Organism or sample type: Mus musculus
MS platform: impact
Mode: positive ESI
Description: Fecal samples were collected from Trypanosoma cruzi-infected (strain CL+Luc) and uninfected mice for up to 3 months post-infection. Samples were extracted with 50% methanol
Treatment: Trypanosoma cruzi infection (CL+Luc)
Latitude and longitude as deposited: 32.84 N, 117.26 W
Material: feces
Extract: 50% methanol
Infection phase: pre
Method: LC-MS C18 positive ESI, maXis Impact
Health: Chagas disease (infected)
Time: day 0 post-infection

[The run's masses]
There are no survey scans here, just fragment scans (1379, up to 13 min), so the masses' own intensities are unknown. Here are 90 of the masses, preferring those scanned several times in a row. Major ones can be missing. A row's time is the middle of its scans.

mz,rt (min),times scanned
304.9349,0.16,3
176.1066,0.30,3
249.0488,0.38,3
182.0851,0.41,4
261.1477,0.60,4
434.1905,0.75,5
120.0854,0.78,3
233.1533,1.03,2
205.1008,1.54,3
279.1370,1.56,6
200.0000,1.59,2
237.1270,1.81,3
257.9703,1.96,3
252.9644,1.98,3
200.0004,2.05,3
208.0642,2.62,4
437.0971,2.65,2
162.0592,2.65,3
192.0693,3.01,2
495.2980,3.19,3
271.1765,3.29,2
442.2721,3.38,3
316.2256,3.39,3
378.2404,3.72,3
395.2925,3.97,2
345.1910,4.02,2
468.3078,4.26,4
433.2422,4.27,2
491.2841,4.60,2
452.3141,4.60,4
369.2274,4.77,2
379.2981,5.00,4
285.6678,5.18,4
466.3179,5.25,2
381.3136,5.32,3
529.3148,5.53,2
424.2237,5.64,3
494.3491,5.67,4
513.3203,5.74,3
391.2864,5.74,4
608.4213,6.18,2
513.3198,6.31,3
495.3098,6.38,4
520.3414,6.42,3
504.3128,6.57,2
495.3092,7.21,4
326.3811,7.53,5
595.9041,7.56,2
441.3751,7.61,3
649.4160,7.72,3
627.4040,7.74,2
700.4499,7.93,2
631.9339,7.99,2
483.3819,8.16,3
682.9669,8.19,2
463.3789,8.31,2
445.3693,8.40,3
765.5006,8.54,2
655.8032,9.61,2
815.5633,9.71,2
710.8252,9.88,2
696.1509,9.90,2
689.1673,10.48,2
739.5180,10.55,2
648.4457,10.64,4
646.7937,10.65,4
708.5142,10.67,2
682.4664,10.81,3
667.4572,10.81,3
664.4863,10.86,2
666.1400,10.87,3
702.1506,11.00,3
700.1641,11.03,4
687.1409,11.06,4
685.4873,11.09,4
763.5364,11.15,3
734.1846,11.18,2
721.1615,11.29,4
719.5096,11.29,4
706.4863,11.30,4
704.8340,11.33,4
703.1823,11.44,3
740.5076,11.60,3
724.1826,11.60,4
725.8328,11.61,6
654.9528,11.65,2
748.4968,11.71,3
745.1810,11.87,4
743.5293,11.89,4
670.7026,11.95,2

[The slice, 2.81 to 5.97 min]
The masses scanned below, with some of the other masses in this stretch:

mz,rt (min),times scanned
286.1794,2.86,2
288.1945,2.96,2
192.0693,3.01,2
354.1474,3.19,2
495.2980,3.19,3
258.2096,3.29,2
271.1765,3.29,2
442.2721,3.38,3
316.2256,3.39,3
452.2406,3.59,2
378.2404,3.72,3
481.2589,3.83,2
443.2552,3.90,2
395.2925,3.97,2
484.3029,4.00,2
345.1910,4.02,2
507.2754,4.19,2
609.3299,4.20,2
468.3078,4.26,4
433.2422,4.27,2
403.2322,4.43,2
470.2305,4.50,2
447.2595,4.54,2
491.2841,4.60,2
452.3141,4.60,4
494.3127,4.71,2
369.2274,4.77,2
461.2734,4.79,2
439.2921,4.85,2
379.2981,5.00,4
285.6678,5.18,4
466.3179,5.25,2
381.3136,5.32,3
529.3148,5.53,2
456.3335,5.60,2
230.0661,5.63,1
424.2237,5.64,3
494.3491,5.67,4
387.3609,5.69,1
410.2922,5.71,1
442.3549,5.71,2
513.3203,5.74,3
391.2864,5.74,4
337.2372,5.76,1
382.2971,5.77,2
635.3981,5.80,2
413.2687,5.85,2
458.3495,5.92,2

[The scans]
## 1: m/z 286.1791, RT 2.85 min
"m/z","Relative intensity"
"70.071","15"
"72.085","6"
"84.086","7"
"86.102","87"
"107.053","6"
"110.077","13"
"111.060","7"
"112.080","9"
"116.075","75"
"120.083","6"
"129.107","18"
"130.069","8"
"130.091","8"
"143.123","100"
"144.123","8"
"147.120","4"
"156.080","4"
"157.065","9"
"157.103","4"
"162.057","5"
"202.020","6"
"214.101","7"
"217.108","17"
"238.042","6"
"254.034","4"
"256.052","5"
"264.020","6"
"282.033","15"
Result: Likely formula C13H23N3O4 ([M+H]+, ion C13H24N3O4+). Much of the strong signal is not assigned to this ion.

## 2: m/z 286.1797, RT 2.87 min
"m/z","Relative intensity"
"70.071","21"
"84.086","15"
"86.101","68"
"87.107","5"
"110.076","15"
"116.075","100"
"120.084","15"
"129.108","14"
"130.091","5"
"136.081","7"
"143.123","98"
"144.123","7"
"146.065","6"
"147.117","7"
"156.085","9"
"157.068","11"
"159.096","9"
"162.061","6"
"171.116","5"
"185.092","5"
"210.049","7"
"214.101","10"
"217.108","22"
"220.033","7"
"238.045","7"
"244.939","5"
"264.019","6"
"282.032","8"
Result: Tentative composition C13H24N3O4+. A better scan would help confirm this. Much of the strong signal is not assigned to this ion.

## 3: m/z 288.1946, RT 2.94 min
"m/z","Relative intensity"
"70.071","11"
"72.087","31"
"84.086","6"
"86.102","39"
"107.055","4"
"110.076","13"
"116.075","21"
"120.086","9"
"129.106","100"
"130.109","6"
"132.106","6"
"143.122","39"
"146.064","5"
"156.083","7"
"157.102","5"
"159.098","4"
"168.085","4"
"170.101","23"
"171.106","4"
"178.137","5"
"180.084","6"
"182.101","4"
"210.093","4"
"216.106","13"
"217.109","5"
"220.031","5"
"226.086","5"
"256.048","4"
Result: Likely formula C13H25N3O4 ([M+H]+, ion C13H26N3O4+). Much of the strong signal is not assigned to this ion.

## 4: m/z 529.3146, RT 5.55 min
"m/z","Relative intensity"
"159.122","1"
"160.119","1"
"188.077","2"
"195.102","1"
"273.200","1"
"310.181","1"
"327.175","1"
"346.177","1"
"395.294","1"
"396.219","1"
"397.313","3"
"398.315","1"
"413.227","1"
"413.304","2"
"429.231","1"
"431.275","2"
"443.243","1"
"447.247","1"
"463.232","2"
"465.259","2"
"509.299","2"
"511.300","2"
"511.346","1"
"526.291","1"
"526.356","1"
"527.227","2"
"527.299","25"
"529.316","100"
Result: Tentative composition C29H46NaO7+. A better scan would help confirm this.

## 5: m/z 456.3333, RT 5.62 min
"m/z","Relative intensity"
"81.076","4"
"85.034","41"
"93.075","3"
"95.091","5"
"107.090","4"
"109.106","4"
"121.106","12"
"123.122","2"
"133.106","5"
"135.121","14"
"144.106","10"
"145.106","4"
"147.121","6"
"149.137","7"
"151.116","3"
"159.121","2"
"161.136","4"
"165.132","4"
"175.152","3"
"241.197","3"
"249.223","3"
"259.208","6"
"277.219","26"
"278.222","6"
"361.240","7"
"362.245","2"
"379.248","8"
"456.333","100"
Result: Tentative composition C25H46NO6+. A better scan would help confirm this.

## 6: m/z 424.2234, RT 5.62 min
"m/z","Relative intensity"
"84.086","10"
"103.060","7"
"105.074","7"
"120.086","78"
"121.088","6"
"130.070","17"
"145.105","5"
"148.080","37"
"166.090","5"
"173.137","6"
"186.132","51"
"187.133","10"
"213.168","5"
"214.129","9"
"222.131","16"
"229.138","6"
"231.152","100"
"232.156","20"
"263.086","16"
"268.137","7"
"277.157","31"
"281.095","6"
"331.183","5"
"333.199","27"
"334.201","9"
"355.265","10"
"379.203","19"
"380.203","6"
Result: Likely formula C24H29N3O4 ([M+H]+, ion C24H30N3O4+).

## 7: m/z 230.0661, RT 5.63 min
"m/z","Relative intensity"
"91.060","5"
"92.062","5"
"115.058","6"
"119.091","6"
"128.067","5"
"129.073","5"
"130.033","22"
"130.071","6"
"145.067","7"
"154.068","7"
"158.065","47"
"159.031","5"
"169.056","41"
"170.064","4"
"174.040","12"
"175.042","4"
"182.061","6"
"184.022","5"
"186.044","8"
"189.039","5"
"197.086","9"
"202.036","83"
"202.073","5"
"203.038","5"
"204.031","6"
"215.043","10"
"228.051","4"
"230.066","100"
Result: Tentative composition C13H12NOS+. A better scan would help confirm this.

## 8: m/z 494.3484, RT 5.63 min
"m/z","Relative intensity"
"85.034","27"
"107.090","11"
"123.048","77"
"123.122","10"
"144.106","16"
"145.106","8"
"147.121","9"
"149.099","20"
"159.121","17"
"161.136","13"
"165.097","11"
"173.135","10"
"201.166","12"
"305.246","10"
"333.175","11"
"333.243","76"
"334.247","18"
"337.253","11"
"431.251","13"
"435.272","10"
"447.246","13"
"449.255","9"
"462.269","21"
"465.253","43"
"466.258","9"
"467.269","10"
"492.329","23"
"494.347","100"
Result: Tentative composition C28H48NO6+. Much of the strong signal is not assigned to this ion.

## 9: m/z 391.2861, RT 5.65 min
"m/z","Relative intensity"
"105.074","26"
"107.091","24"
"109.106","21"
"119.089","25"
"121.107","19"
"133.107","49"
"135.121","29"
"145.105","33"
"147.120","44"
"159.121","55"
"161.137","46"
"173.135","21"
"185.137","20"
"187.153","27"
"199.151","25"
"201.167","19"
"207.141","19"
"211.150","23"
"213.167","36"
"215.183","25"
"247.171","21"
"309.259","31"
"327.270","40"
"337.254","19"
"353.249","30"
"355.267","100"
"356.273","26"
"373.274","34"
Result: Composition C24H39O4+; not identified further. A better scan would help confirm this. Much of the strong signal is not assigned to this ion.

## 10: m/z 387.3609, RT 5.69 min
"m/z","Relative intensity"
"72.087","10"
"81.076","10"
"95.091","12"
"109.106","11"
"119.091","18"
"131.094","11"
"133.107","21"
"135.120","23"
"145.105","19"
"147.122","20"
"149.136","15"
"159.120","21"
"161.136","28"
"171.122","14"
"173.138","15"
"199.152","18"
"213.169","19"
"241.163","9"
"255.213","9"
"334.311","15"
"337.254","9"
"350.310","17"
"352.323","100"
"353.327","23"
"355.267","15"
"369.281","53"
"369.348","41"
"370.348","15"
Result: Tentative composition C22H47N2O3+. A better scan would help confirm this. Much of the strong signal is not assigned to this ion.

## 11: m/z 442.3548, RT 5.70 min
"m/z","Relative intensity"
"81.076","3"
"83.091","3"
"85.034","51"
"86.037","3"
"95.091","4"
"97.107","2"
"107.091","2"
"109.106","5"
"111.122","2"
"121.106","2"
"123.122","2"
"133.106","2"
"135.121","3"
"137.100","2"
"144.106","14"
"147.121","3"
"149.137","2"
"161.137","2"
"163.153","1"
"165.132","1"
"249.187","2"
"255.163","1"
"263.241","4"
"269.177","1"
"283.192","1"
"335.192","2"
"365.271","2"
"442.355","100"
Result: Tentative composition C25H48NO5+.

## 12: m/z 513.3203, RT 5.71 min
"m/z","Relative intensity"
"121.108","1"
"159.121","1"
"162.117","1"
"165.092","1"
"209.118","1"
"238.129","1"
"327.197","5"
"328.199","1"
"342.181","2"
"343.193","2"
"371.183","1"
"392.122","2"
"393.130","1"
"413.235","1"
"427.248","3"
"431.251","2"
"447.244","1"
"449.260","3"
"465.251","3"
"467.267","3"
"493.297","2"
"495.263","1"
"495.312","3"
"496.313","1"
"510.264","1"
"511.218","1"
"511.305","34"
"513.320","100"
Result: Tentative composition C29H46NaO6+. A better scan would help confirm this.

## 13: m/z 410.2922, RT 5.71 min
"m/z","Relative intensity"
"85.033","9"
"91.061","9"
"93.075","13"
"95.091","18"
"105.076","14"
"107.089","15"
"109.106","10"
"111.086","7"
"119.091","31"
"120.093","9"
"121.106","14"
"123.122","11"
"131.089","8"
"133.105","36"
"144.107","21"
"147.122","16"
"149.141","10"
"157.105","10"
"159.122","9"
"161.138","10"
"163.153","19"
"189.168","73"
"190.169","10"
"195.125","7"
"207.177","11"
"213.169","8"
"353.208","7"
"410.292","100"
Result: Tentative composition C23H40NO5+. A better scan would help confirm this. Much of the strong signal is not assigned to this ion.

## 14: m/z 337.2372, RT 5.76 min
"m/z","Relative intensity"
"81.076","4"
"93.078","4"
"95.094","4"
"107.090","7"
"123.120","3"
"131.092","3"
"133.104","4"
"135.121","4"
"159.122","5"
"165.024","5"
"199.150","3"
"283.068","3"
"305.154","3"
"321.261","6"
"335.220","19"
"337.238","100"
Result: Tentative composition C20H33O4+. A better scan would help confirm this.

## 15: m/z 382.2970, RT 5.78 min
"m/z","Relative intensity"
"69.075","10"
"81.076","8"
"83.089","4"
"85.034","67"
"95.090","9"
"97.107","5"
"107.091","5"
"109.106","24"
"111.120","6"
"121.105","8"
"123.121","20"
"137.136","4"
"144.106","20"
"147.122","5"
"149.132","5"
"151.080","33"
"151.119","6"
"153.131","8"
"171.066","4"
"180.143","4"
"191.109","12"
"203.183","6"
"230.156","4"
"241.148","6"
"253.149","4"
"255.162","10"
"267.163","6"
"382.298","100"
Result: Tentative composition C22H40NO4+. A better scan would help confirm this. Much of the strong signal is not assigned to this ion.

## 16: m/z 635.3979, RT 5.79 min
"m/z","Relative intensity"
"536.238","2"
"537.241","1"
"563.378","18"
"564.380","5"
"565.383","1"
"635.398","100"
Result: Likely formula C30H60O12 ([M+Na]+, ion C30H60NaO12+). This ion alone may not settle the call. Confidence 0.76.

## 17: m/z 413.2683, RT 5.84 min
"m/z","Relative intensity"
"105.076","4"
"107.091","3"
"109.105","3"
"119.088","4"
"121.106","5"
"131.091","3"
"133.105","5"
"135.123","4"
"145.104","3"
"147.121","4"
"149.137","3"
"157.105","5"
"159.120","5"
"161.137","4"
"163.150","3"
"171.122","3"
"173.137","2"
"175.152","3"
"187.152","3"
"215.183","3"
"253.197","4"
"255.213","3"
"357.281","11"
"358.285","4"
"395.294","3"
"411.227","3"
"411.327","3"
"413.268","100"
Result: Tentative composition C24H38NaO4+.

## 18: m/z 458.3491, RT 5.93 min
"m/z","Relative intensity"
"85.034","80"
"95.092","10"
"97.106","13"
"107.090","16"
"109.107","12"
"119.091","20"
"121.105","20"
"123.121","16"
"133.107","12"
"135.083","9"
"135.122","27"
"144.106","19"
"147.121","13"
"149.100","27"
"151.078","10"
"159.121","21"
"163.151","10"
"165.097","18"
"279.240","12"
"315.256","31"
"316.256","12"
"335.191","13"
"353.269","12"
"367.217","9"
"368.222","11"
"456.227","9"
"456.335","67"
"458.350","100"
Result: Tentative composition C25H48NO6+. Much of the strong signal is not assigned to this ion.

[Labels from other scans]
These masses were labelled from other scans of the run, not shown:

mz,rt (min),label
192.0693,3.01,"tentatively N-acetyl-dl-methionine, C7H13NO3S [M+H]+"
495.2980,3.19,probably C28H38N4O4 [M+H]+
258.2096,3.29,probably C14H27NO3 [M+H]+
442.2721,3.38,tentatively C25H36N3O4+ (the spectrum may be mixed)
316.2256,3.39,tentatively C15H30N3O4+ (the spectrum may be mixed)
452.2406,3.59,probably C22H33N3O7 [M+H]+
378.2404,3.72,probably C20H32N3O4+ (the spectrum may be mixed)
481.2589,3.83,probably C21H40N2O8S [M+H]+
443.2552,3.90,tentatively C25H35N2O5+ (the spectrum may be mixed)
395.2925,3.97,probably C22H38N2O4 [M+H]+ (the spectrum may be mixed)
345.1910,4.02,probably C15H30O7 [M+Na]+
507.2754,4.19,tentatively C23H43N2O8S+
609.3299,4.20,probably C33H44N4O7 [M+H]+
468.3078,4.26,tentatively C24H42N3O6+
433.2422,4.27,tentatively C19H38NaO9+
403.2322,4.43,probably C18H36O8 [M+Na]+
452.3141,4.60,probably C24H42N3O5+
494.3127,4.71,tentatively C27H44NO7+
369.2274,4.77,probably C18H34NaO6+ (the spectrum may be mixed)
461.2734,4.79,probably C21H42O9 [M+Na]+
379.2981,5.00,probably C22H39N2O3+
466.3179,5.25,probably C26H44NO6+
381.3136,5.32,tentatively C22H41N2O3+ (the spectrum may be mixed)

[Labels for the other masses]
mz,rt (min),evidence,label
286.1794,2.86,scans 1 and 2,probably C13H23N3O4 [M+H]+ (the spectrum may be mixed)
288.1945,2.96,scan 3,probably C13H25N3O4 [M+H]+ (the spectrum may be mixed)
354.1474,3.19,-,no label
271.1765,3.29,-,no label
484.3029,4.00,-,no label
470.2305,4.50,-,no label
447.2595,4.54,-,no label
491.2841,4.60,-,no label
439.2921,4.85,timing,probably [M+H]+ of the molecule that gives 461.2734 (C21H42O9)
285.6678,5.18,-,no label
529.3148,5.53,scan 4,tentatively C29H46NaO7+
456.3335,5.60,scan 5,tentatively C25H46NO6+
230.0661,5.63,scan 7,tentatively C13H12NOS+
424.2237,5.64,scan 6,probably C24H29N3O4 [M+H]+
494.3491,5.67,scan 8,tentatively C28H48NO6+ (the spectrum may be mixed)
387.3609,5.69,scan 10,tentatively C22H47N2O3+ (the spectrum may be mixed)
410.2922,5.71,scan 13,tentatively C23H40NO5+ (the spectrum may be mixed)
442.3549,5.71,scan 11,tentatively C25H48NO5+
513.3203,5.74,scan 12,tentatively C29H46NaO6+
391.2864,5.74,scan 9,probably C24H39O4+ (the spectrum may be mixed)
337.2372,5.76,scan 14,tentatively C20H33O4+
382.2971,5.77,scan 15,tentatively C22H40NO4+ (the spectrum may be mixed)
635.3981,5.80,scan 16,probably C30H60O12 [M+Na]+
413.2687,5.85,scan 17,tentatively C24H38NaO4+
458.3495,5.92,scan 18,tentatively C25H48NO6+ (the spectrum may be mixed)

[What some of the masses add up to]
- At 4.79 min, 2 masses probably come from one molecule, C21H42O9: 461.2734 [M+Na]+ and 439.2921 [M+H]+.